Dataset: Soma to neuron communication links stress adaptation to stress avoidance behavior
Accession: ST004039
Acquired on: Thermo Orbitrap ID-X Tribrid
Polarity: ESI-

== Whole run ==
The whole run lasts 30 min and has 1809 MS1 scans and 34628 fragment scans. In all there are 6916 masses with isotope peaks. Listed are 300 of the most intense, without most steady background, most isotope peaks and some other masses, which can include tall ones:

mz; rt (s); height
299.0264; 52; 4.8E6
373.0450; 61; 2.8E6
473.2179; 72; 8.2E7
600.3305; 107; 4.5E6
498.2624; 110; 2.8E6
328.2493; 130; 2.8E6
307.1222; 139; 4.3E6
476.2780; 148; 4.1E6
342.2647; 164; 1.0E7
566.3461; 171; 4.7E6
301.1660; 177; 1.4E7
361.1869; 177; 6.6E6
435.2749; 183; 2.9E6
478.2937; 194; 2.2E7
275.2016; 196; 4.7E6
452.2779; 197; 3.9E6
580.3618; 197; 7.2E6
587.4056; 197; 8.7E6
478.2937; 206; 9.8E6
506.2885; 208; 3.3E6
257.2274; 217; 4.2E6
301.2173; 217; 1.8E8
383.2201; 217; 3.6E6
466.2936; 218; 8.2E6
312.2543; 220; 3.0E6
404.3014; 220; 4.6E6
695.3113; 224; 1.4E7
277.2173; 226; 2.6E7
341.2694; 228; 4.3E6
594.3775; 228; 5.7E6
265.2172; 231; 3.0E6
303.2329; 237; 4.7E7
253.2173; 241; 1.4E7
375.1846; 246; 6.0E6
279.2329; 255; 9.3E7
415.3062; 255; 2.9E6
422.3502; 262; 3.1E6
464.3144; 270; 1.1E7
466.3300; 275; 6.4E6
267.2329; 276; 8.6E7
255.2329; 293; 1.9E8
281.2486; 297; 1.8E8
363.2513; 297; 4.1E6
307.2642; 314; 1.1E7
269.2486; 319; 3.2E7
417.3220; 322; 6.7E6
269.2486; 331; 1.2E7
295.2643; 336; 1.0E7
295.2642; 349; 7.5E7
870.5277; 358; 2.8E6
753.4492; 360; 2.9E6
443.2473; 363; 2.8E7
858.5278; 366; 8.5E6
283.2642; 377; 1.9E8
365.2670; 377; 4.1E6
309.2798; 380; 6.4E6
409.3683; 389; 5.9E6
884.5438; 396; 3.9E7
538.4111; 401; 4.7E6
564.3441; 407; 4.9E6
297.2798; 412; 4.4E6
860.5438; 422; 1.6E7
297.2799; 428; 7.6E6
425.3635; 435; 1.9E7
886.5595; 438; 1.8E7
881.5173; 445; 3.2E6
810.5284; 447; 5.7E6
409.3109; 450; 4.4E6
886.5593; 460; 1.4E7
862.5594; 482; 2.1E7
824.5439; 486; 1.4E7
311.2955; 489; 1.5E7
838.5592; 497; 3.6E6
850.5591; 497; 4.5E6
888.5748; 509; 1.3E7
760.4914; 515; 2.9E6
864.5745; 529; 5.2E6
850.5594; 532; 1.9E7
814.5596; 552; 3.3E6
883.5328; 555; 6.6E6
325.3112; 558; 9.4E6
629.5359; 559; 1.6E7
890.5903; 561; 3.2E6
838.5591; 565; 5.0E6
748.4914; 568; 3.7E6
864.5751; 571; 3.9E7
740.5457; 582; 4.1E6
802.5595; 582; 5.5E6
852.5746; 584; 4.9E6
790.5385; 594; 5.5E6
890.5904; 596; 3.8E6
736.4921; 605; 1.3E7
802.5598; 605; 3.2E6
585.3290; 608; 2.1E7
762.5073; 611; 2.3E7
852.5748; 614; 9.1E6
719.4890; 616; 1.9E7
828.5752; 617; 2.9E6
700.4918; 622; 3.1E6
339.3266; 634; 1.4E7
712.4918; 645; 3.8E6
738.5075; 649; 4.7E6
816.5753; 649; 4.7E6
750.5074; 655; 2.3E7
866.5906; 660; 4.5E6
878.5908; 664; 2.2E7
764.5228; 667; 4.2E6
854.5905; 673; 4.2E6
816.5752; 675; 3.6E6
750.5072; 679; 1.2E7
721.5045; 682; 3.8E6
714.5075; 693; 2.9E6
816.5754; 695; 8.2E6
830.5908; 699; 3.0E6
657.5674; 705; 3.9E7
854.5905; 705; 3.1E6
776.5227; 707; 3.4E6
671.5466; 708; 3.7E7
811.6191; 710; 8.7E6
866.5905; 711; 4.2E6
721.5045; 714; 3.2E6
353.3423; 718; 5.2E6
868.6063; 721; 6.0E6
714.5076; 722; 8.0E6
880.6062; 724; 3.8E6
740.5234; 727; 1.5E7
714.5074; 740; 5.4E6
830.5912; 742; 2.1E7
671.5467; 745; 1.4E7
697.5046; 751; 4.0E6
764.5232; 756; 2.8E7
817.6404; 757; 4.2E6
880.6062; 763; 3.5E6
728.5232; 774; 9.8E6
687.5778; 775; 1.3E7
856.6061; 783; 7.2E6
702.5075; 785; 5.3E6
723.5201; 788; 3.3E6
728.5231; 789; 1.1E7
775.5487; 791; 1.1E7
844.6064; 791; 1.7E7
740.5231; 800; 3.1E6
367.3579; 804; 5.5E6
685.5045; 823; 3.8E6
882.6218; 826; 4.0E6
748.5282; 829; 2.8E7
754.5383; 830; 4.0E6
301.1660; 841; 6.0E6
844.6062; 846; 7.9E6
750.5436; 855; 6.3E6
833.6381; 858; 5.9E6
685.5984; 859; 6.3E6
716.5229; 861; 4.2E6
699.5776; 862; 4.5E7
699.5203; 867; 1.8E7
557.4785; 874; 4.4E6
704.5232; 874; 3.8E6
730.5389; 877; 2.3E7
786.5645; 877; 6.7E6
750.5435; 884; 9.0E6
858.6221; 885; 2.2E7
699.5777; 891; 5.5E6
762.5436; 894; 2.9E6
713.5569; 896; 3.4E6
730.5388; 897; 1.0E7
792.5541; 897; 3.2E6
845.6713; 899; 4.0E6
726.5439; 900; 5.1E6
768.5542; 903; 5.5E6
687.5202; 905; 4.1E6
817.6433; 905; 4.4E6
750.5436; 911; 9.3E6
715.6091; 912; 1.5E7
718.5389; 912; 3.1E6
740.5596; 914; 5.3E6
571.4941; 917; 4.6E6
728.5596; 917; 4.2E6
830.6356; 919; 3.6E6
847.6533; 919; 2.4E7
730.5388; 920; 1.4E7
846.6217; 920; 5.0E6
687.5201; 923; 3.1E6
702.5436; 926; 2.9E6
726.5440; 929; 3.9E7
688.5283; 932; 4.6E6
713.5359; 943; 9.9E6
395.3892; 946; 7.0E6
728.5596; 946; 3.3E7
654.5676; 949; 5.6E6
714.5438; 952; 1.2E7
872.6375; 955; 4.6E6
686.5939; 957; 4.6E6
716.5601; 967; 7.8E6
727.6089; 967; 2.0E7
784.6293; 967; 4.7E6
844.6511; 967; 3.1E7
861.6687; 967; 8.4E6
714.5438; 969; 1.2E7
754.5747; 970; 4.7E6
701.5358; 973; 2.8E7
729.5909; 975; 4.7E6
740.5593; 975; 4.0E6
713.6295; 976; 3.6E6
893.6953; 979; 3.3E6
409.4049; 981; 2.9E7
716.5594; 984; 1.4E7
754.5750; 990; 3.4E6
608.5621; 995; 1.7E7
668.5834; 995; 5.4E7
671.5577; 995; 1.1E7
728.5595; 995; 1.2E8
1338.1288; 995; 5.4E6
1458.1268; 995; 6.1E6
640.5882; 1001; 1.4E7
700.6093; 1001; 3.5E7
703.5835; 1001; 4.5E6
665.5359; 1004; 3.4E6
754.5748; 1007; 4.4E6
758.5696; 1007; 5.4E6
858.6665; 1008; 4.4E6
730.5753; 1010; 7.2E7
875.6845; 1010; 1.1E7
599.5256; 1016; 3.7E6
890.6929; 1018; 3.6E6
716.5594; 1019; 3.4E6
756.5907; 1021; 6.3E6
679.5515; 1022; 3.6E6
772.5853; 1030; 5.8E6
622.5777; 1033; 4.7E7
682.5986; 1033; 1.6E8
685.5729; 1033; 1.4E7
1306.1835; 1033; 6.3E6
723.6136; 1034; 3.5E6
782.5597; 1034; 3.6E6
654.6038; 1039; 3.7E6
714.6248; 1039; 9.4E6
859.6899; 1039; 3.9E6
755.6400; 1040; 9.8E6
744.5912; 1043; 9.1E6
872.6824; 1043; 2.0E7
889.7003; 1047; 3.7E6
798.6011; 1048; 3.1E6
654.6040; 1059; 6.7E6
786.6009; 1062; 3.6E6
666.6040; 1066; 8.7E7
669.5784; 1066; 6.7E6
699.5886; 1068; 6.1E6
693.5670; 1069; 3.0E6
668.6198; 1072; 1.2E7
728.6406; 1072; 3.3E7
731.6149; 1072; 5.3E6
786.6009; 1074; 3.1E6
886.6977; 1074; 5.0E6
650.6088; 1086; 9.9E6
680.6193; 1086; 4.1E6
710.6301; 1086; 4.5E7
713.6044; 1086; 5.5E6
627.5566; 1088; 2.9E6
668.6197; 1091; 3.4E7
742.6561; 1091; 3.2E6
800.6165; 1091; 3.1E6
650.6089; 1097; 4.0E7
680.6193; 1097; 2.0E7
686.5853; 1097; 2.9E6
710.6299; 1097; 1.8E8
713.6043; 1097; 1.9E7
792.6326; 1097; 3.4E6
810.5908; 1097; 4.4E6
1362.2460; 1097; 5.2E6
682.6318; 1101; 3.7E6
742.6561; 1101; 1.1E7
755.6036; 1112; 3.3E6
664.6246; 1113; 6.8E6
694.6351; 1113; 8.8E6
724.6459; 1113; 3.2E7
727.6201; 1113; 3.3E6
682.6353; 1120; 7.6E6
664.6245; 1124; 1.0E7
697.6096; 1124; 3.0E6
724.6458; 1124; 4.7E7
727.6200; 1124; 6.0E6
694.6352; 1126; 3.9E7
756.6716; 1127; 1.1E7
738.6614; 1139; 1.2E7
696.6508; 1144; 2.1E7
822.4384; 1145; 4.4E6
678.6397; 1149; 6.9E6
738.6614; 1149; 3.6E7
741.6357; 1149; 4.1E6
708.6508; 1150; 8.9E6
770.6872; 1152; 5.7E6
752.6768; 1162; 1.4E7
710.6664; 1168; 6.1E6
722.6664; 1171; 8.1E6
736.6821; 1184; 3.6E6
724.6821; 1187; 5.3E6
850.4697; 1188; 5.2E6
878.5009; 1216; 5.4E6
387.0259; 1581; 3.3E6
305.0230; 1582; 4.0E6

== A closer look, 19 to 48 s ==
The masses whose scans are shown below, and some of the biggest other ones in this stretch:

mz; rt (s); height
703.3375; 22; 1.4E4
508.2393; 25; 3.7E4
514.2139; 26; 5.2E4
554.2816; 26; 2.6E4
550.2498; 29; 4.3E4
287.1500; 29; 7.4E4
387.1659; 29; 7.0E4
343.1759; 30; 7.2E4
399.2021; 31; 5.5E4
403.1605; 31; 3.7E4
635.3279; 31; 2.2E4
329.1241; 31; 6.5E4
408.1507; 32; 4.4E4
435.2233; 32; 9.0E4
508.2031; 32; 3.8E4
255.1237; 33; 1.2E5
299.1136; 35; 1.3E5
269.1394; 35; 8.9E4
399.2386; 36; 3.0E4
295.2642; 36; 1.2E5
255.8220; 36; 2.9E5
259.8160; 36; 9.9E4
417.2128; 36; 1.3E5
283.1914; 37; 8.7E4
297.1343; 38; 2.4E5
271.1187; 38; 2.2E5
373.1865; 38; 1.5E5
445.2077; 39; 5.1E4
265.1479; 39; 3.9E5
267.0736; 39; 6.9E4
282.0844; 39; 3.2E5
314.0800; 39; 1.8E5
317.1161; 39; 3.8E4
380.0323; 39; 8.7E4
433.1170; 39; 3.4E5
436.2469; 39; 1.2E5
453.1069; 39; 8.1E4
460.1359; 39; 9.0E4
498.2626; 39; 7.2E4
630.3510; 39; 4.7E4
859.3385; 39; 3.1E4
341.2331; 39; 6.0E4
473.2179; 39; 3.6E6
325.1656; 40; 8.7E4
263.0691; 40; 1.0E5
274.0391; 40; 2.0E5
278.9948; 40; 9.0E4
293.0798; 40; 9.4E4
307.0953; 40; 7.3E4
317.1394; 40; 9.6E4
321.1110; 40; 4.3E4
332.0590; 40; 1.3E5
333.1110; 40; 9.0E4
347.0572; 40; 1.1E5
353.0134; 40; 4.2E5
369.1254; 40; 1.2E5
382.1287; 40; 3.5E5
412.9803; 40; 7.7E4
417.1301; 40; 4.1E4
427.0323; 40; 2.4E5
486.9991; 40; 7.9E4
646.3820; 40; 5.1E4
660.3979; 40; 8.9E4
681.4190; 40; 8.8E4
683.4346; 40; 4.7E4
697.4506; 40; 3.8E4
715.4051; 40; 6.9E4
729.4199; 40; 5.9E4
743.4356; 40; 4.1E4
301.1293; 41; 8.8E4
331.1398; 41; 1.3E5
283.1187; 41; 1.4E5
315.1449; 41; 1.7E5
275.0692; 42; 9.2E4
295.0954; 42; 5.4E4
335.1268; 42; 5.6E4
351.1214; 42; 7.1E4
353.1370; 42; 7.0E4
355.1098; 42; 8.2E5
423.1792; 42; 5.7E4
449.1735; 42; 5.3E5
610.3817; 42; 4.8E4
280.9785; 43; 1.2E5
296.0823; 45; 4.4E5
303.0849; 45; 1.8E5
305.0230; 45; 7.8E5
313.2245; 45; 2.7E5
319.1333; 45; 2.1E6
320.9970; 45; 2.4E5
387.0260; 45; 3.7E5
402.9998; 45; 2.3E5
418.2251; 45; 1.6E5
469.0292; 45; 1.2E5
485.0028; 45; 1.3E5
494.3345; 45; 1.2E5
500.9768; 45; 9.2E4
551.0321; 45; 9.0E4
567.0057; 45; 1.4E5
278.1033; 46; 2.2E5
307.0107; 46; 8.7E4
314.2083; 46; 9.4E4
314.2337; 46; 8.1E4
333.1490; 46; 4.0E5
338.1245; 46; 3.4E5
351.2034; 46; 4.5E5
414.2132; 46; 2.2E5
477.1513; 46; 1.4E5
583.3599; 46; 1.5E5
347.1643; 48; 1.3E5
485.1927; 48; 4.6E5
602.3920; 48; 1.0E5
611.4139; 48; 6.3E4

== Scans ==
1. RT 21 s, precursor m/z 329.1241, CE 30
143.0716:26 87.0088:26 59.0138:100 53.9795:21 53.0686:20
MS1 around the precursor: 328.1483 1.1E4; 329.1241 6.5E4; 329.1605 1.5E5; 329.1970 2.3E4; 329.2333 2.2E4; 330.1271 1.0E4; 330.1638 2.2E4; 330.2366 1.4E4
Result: Composition C15H21O8-; not identified further. Estimated probability 0.90.
Peak formulas, by exact mass: m/z 143.0716 C7H11O3- (loss of C8H10O5); m/z 87.0088 C3H3O3-; m/z 59.0138 C2H3O2-

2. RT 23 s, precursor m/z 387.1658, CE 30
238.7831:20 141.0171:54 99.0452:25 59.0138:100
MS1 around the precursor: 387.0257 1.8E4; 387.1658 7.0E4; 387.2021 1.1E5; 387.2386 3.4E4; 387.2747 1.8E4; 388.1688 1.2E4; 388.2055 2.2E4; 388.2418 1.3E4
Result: Composition C18H27O9-; not identified further. Estimated probability 0.90.
Peak formulas, by exact mass: m/z 99.0452 C5H7O2-; m/z 59.0138 C2H3O2-

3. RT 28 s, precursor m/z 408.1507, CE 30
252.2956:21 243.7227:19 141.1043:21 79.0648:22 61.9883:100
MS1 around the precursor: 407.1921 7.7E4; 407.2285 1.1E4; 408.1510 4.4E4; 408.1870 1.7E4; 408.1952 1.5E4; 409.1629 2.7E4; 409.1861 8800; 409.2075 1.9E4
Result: Tentative formulas, best first: C16H26NO11-, score 0.15. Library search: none.

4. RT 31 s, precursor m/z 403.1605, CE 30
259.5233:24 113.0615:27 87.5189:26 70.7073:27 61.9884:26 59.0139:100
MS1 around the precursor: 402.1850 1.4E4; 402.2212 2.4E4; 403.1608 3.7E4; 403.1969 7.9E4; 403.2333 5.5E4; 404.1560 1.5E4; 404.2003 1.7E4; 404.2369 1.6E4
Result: Composition C18H27O10-; not identified further. Estimated probability 0.91. The spectrum may be mixed.
Peak formulas, by exact mass: m/z 113.0615 C6H9O2-; m/z 59.0139 C2H3O2-

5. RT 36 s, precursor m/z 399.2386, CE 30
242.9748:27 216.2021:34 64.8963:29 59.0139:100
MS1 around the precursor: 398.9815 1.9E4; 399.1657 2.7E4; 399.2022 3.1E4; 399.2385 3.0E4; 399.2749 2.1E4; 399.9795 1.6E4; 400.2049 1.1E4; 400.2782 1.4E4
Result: Composition C21H35O7-; not identified further. Estimated probability 0.90.
Peak formulas, by exact mass: m/z 59.0139 C2H3O2-

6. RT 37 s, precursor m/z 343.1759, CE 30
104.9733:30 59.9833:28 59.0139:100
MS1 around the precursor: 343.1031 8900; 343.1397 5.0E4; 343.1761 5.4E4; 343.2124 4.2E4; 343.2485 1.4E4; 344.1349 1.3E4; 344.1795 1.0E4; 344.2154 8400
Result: Composition C17H27O7-; not identified further. Estimated probability 0.93.
Peak formulas, by exact mass: m/z 59.0139 C2H3O2-

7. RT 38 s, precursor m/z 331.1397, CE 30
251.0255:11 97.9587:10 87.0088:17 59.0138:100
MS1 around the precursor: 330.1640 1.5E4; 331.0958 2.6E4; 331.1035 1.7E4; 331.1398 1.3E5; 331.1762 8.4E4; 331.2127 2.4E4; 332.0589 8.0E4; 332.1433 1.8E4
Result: Composition C15H23O8-; not identified further. Estimated probability 0.95.
Peak formulas, by exact mass: m/z 87.0088 C3H3O3-; m/z 59.0138 C2H3O2-

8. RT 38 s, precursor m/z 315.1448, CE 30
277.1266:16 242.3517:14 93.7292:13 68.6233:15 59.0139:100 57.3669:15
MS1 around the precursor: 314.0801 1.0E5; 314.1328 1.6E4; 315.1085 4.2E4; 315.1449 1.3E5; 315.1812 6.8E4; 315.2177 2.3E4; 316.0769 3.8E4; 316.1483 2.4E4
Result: Composition C15H23O7-; not identified further. This scan alone may not settle the call. Estimated probability 0.91. The spectrum may be mixed.
Peak formulas, by exact mass: m/z 59.0139 C2H3O2-

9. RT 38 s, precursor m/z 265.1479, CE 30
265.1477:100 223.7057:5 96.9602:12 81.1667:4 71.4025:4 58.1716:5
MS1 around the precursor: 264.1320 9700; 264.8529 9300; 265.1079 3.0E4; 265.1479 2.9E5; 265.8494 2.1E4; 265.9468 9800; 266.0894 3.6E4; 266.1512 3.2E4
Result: Tentative composition C12H25O4S-. This scan alone may not settle the call.

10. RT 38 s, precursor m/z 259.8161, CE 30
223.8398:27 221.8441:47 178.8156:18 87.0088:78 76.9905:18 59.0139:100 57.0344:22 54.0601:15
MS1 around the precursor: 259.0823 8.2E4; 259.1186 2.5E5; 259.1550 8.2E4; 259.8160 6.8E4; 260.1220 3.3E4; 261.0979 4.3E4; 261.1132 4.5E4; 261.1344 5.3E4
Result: No confident formula. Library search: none. The spectrum may be mixed.

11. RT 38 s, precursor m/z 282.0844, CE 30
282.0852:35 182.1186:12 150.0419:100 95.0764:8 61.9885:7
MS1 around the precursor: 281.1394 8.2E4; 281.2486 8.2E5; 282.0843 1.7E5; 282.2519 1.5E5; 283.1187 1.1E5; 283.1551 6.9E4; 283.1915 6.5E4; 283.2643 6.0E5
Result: C10H12N5O5-; most likely C10H13N5O5 as [M-H]-. No structure assigned. This scan alone may not settle the call. Estimated probability 0.81. The spectrum may be mixed.
Peak formulas, by exact mass: m/z 282.0852 C10H12N5O5- (precursor); m/z 150.0419 C5H4N5O- (loss of C5H8O4)
Candidates for C10H13N5O5 [M-H]-, with the chance of each: 0.11 Guanosine, Nc1nc2c(ncn2C2OC(CO)C(O)C2O)c(=O)[nH]1; 0.06 Crotonoside, Nc1nc(O)nc2c1ncn2C1OC(CO)C(O)C1O; 0.04 9-pentofuranosyl-9H-purin-6-amine 1-oxide, N=c1c2ncn(C3OC(CO)C(O)C3O)c2ncn1O; 0.79 not listed

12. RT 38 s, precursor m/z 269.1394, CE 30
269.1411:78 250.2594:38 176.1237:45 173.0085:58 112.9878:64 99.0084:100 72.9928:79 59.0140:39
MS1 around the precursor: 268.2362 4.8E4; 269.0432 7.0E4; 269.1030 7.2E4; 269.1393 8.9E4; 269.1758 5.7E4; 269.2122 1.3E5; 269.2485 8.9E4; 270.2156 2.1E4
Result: Tentative composition C14H21O5-. This scan alone may not settle the call. Estimated probability 0.71. The spectrum may be mixed.
Peak formulas, by exact mass: m/z 269.1411 C14H21O5- (precursor); m/z 112.9878 C4HO4- (loss of C10H20O); m/z 99.0084 C4H3O3- (loss of C10H18O2); m/z 72.9928 C2HO3- (loss of C12H20O2); m/z 59.0140 C2H3O2-

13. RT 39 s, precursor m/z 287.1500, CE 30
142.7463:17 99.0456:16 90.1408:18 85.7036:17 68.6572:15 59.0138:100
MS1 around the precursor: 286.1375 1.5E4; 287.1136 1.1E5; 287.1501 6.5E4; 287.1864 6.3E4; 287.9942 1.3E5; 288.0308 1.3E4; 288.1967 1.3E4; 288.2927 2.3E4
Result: Composition C14H23O6-; not identified further. Estimated probability 0.97. The spectrum may be mixed.
Peak formulas, by exact mass: m/z 99.0456 C5H7O2- (loss of C9H16O4); m/z 59.0138 C2H3O2-

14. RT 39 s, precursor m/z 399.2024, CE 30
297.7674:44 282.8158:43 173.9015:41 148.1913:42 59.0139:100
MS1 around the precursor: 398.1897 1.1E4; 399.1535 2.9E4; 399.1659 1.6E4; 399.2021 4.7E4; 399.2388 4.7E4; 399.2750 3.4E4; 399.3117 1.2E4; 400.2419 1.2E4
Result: Tentative composition C20H31O8-. This scan alone may not settle the call. Some main peaks are unassigned, so the spectrum may be mixed. The spectrum may be mixed.

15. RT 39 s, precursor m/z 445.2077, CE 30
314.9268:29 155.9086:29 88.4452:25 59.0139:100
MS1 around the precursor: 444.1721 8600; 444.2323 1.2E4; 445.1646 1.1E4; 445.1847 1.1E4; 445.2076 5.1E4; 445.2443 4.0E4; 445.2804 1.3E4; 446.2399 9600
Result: Tentative composition C21H33O10-. This scan alone may not settle the call. Estimated probability 0.83. The spectrum may be mixed.
Peak formulas, by exact mass: m/z 59.0139 C2H3O2-

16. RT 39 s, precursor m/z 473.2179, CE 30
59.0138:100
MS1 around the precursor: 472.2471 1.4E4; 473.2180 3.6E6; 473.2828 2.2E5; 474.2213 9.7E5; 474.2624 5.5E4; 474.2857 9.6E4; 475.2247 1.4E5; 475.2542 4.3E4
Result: Tentative composition C26H33O8-. This scan alone may not settle the call. Estimated probability 0.71.
Peak formulas, by exact mass: m/z 59.0138 C2H3O2-

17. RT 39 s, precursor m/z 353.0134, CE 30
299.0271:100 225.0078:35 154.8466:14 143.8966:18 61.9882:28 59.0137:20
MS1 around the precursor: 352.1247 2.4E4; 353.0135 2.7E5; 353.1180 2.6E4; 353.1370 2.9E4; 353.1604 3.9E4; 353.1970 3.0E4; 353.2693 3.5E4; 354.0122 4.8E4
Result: Tentative formulas, best first: C12H15Cl2N2O4S-, score 0.43. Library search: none.

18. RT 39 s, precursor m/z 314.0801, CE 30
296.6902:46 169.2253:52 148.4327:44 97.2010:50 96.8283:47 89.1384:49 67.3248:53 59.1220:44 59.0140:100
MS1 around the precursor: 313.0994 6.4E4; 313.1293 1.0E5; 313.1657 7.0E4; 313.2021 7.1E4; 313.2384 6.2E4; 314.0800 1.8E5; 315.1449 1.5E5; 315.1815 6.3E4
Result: Tentative composition C14H17ClNO5-. Another ion of the same compound would help confirm this. Some main peaks are unassigned, so the spectrum may be mixed.

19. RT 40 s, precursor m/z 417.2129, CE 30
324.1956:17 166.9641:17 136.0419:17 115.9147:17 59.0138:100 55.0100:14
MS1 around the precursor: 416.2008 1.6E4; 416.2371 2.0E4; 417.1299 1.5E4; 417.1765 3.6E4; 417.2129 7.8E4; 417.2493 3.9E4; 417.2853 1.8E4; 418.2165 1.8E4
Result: Tentative composition C20H33O9-. This scan alone may not settle the call. Estimated probability 0.88. The spectrum may be mixed.
Peak formulas, by exact mass: m/z 59.0138 C2H3O2-

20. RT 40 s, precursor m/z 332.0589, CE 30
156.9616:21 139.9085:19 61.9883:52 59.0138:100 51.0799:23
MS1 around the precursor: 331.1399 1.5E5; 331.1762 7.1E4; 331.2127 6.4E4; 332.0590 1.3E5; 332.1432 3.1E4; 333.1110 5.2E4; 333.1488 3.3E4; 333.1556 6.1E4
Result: Tentative composition C11H15ClN5O3S-. Another ion of the same compound would help confirm this. Estimated probability 0.74.
Peak formulas, by exact mass: m/z 59.0138 C2H3O2-

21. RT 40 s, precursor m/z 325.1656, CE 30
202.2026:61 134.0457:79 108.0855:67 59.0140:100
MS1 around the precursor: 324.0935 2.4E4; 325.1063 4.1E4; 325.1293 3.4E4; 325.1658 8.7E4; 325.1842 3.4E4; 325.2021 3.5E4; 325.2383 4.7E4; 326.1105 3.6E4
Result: Tentative composition C17H25O6-. This scan alone may not settle the call. The spectrum may be mixed.

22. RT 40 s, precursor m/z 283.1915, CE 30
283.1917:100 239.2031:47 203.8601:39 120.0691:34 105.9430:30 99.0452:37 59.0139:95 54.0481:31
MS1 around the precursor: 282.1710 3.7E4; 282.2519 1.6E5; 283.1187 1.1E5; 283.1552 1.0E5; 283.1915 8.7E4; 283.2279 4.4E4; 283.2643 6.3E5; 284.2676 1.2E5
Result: Tentative composition C16H27O4-. Estimated probability 0.59. The spectrum may be mixed.
Peak formulas, by exact mass: m/z 283.1917 C16H27O4- (precursor); m/z 99.0452 C5H7O2- (loss of C11H20O2); m/z 59.0139 C2H3O2-

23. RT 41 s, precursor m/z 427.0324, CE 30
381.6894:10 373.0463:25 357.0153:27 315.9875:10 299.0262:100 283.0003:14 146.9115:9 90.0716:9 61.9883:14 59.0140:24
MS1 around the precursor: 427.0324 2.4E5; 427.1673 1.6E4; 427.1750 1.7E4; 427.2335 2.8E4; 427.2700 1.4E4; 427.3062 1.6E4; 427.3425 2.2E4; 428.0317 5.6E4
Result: Tentative formulas, best first: C11H16N4O10PS-, score 0.08. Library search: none.

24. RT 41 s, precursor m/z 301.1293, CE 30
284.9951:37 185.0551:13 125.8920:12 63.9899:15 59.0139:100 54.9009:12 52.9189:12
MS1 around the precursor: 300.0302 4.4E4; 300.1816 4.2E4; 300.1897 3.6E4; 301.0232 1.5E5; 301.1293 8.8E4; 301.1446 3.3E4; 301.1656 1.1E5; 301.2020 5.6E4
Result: Tentative composition C14H21O7-. This scan alone may not settle the call. The spectrum may be mixed.

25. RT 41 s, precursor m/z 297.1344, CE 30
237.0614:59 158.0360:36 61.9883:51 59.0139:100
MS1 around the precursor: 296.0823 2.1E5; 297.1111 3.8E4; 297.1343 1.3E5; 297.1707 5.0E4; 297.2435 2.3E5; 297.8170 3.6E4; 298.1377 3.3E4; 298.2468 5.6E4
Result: Tentative composition C15H21O6-. Another ion of the same compound would help confirm this. The spectrum may be mixed.

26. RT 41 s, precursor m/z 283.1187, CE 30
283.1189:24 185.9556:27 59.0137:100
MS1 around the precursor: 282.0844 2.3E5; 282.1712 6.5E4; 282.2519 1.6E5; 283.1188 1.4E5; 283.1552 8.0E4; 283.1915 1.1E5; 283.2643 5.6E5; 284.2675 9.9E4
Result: Tentative composition C14H19O6-. This scan alone may not settle the call. Estimated probability 0.84. The spectrum may be mixed.
Peak formulas, by exact mass: m/z 283.1189 C14H19O6- (precursor); m/z 59.0137 C2H3O2-

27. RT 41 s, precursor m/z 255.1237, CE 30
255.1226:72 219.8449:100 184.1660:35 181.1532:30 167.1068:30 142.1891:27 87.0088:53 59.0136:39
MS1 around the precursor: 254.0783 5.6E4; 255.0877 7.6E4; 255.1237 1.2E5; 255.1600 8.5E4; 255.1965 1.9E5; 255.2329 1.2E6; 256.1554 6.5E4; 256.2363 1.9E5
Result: Tentative composition C13H19O5-. The spectrum may be mixed.

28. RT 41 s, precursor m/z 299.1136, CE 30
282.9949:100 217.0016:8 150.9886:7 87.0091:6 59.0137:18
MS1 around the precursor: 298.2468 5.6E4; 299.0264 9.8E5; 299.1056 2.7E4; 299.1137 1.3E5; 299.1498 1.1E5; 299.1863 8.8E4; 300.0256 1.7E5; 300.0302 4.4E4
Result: Composition C14H19O7-; not identified further. Another ion of the same compound would help confirm this. The spectrum may be mixed.

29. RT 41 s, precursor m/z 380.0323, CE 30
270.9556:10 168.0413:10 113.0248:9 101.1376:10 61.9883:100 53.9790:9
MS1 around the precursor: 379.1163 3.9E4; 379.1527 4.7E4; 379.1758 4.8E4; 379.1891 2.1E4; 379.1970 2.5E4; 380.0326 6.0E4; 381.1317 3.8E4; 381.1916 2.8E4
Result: Tentative formulas, best first: C16H9F3N3O3S-, score 0.88. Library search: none.

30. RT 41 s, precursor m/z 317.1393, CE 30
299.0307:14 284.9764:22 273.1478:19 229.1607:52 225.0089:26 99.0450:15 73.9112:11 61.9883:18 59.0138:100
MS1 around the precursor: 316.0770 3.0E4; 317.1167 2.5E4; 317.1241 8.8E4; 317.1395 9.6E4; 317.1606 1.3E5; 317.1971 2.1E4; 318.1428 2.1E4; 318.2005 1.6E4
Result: Tentative composition C18H21O5-. This scan alone may not settle the call. Estimated probability 0.83. The spectrum may be mixed.
Peak formulas, by exact mass: m/z 229.1607 C16H21O- (loss of C2O4); m/z 99.0450 C5H7O2-; m/z 59.0138 C2H3O2-

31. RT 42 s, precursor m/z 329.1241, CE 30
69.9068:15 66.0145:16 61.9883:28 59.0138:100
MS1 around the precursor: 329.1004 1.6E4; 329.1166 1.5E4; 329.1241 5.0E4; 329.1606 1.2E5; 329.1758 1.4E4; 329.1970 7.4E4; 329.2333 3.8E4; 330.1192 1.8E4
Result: Tentative composition C15H21O8-. This scan alone may not settle the call. Estimated probability 0.83. The spectrum may be mixed.
Peak formulas, by exact mass: m/z 59.0138 C2H3O2-

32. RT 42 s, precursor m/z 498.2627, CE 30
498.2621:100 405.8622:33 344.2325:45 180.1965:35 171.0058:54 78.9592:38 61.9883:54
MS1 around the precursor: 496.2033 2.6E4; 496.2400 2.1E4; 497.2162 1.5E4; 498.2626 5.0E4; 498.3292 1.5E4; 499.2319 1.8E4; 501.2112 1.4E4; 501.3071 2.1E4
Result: Tentative composition C25H41NO7P-. Estimated probability 0.52.
Peak formulas, by exact mass: m/z 498.2621 C25H41NO7P- (precursor); m/z 171.0058 C3H8O6P-; m/z 78.9592 O3P-

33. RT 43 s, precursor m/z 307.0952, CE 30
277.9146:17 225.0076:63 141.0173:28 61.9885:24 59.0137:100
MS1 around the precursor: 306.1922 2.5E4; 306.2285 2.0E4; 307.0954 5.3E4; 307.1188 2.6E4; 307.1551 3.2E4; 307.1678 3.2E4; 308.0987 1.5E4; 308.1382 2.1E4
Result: Tentative composition C13H20ClO6-. Another ion of the same compound would help confirm this. Some main peaks are unassigned, so the spectrum may be mixed. The spectrum may be mixed.

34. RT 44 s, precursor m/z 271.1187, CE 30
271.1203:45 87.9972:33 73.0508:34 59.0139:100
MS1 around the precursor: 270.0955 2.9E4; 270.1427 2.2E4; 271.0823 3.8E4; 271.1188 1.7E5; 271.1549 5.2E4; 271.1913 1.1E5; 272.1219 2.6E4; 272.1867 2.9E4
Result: Composition C13H19O6-; not identified further. This scan alone may not settle the call. Estimated probability 0.93. The spectrum may be mixed.
Peak formulas, by exact mass: m/z 271.1203 C13H19O6- (precursor); m/z 59.0139 C2H3O2-

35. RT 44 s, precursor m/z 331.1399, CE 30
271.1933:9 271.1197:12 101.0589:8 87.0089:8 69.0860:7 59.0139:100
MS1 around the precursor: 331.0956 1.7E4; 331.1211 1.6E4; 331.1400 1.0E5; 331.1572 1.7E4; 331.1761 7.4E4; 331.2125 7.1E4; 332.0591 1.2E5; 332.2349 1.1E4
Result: Tentative composition C15H23O8-. Estimated probability 0.71. The spectrum may be mixed.
Peak formulas, by exact mass: m/z 271.1197 C13H19O6- (loss of C2H4O2); m/z 87.0089 C3H3O3-; m/z 59.0139 C2H3O2-

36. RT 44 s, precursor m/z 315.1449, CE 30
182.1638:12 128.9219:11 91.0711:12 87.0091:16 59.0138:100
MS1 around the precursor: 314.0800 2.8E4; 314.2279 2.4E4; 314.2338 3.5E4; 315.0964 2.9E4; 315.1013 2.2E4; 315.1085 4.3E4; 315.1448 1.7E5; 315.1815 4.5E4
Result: Tentative composition C15H23O7-. Estimated probability 0.67. The spectrum may be mixed.
Peak formulas, by exact mass: m/z 87.0091 C3H3O3-; m/z 59.0138 C2H3O2-

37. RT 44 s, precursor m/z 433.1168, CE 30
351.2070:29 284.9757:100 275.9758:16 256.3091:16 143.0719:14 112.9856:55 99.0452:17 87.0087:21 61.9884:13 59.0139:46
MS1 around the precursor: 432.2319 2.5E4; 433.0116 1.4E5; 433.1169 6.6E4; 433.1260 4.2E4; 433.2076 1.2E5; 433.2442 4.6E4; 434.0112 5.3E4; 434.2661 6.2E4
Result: No confident formula. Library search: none. The spectrum may be mixed.

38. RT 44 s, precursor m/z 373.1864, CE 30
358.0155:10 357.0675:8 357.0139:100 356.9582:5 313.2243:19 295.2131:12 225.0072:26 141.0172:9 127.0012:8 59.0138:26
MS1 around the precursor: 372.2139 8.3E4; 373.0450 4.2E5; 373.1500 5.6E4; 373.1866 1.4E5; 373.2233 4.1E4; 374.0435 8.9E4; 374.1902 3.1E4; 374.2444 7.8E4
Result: Tentative composition C18H29O8-. This scan alone may not settle the call. Some main peaks are unassigned, so the spectrum may be mixed. The spectrum may be mixed.

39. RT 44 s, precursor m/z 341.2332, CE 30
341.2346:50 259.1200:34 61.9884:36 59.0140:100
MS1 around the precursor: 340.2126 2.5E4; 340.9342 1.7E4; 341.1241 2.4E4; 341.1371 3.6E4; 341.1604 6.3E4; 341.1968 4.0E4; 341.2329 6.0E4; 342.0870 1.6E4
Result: Tentative composition C19H33O5-. Estimated probability 0.88. The spectrum may be mixed.
Peak formulas, by exact mass: m/z 341.2346 C19H33O5- (precursor); m/z 59.0140 C2H3O2-

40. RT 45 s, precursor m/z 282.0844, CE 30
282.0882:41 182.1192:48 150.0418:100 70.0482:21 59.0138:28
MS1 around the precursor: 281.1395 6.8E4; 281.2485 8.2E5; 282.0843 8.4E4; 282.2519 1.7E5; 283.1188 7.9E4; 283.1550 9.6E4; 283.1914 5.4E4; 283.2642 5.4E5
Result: C10H12N5O5-; most likely C10H13N5O5 as [M-H]-. No structure assigned. This scan alone may not settle the call. Estimated probability 0.81. The spectrum may be mixed.
Peak formulas, by exact mass: m/z 150.0418 C5H4N5O- (loss of C5H8O4); m/z 59.0138 C2H3O2-
Candidates for C10H13N5O5 [M-H]-, with the chance of each: 0.11 Guanosine, Nc1nc2c(ncn2C2OC(CO)C(O)C2O)c(=O)[nH]1; 0.06 Crotonoside, Nc1nc(O)nc2c1ncn2C1OC(CO)C(O)C1O; 0.04 9-pentofuranosyl-9H-purin-6-amine 1-oxide, N=c1c2ncn(C3OC(CO)C(O)C3O)c2ncn1O; 0.79 not listed

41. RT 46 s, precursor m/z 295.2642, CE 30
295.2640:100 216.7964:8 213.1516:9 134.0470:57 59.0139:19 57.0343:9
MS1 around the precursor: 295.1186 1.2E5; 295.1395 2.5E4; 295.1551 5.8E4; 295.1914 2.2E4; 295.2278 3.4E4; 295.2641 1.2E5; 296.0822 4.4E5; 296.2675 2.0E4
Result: Tentative composition C19H35O2-. This scan alone may not settle the call. The spectrum may be mixed.

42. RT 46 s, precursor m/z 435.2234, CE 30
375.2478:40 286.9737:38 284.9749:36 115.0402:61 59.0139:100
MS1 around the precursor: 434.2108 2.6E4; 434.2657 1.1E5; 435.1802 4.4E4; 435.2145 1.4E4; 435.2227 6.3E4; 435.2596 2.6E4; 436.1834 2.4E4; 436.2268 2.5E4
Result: Tentative composition C20H35O10-. Another ion of the same compound would help confirm this. Estimated probability 0.66. The spectrum may be mixed.
Peak formulas, by exact mass: m/z 115.0402 C5H7O3-; m/z 59.0139 C2H3O2-

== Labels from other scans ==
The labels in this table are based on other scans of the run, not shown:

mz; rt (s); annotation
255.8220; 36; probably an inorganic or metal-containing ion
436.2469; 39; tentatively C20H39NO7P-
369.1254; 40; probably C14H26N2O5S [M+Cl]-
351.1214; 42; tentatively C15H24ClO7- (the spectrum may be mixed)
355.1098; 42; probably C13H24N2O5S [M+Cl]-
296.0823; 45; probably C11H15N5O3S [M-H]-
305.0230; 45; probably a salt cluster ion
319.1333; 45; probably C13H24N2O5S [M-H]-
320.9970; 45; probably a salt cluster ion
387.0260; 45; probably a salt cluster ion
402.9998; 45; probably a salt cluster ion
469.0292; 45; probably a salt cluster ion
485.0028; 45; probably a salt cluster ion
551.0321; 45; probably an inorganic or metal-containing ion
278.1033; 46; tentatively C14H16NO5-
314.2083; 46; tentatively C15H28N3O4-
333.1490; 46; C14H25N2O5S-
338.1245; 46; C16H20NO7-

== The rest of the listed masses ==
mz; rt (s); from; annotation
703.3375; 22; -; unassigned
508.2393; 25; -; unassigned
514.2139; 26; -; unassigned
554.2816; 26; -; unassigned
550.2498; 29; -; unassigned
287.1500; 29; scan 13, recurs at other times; C14H23O6- (the spectrum may be mixed) (perhaps background, or a peak's tail)
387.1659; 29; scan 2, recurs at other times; C18H27O9- (perhaps background, or a peak's tail)
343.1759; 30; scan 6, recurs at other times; C17H27O7- (perhaps background, or a peak's tail)
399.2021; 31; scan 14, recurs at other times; tentatively C20H31O8- (the spectrum may be mixed) (perhaps background, or a peak's tail)
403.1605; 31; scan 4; C18H27O10- (the spectrum may be mixed)
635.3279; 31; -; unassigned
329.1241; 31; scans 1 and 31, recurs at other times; C15H21O8- (perhaps background, or a peak's tail)
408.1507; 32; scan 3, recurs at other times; unassigned (perhaps background, or a peak's tail)
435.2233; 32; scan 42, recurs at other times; tentatively C20H35O10- (the spectrum may be mixed) (perhaps background, or a peak's tail)
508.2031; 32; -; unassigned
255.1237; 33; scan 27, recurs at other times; tentatively C13H19O5- (the spectrum may be mixed) (perhaps background, or a peak's tail)
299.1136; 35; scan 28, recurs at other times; probably C14H19O7- (the spectrum may be mixed) (perhaps background, or a peak's tail)
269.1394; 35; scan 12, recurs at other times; tentatively C14H21O5- (the spectrum may be mixed) (perhaps background, or a peak's tail)
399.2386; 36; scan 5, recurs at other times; C21H35O7- (perhaps background, or a peak's tail)
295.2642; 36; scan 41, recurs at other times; tentatively C19H35O2- (the spectrum may be mixed) (perhaps background, or a peak's tail)
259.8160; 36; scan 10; unassigned
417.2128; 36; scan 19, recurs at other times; tentatively C20H33O9- (the spectrum may be mixed) (perhaps background, or a peak's tail)
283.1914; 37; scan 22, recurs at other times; tentatively C16H27O4- (the spectrum may be mixed) (perhaps background, or a peak's tail)
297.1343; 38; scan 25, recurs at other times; tentatively C15H21O6- (the spectrum may be mixed) (perhaps background, or a peak's tail)
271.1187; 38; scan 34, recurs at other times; probably C13H19O6- (the spectrum may be mixed) (perhaps background, or a peak's tail)
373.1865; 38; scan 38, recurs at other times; tentatively C18H29O8- (the spectrum may be mixed) (perhaps background, or a peak's tail)
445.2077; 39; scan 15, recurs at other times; tentatively C21H33O10- (the spectrum may be mixed) (perhaps background, or a peak's tail)
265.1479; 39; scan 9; tentatively C12H25O4S-
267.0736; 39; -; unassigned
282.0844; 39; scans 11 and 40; probably C10H13N5O5 [M-H]- (the spectrum may be mixed)
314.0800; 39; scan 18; tentatively C14H17ClNO5- (the spectrum may be mixed)
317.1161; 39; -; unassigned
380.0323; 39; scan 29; unassigned
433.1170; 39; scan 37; unassigned
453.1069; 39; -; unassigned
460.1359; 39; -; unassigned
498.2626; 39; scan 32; tentatively C25H41NO7P-
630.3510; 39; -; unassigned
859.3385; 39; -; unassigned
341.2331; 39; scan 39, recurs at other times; tentatively C19H33O5- (the spectrum may be mixed) (perhaps background, or a peak's tail)
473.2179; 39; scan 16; tentatively C26H33O8-
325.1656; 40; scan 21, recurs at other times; tentatively C17H25O6- (the spectrum may be mixed) (perhaps background, or a peak's tail)
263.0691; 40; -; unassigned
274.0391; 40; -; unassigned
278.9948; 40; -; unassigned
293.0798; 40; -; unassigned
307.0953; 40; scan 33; tentatively C13H20ClO6- (the spectrum may be mixed)
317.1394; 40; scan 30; tentatively C18H21O5- (the spectrum may be mixed)
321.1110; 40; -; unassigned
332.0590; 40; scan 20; tentatively C11H15ClN5O3S-
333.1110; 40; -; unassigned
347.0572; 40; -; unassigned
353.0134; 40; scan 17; unassigned
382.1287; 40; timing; probably [M+NO3]- of the molecule that gives 355.1098 (C13H24N2O5S)
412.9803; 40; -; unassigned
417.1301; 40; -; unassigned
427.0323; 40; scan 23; unassigned
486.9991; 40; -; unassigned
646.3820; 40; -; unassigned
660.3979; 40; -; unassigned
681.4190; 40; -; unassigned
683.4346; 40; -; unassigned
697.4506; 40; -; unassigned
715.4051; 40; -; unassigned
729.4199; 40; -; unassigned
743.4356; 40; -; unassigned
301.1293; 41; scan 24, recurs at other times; tentatively C14H21O7- (the spectrum may be mixed) (perhaps background, or a peak's tail)
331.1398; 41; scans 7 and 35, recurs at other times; C15H23O8- (perhaps background, or a peak's tail)
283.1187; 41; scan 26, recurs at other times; tentatively C14H19O6- (the spectrum may be mixed) (perhaps background, or a peak's tail)
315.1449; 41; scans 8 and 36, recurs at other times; probably C15H23O7- (the spectrum may be mixed) (perhaps background, or a peak's tail)
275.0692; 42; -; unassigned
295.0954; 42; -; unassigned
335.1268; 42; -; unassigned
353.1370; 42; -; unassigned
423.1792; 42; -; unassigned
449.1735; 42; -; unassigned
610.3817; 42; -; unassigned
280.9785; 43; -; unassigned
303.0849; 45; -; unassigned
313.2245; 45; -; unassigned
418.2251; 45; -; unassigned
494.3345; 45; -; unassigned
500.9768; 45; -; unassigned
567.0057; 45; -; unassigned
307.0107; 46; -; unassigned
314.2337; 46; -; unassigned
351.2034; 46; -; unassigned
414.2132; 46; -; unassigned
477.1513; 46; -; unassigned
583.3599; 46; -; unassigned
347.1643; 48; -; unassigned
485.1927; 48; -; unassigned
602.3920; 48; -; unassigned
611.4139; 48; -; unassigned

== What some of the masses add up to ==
- At 42 s, 2 masses probably come from one molecule, C13H24N2O5S: 355.1098 [M+Cl]- and 382.1287 [M+NO3]-.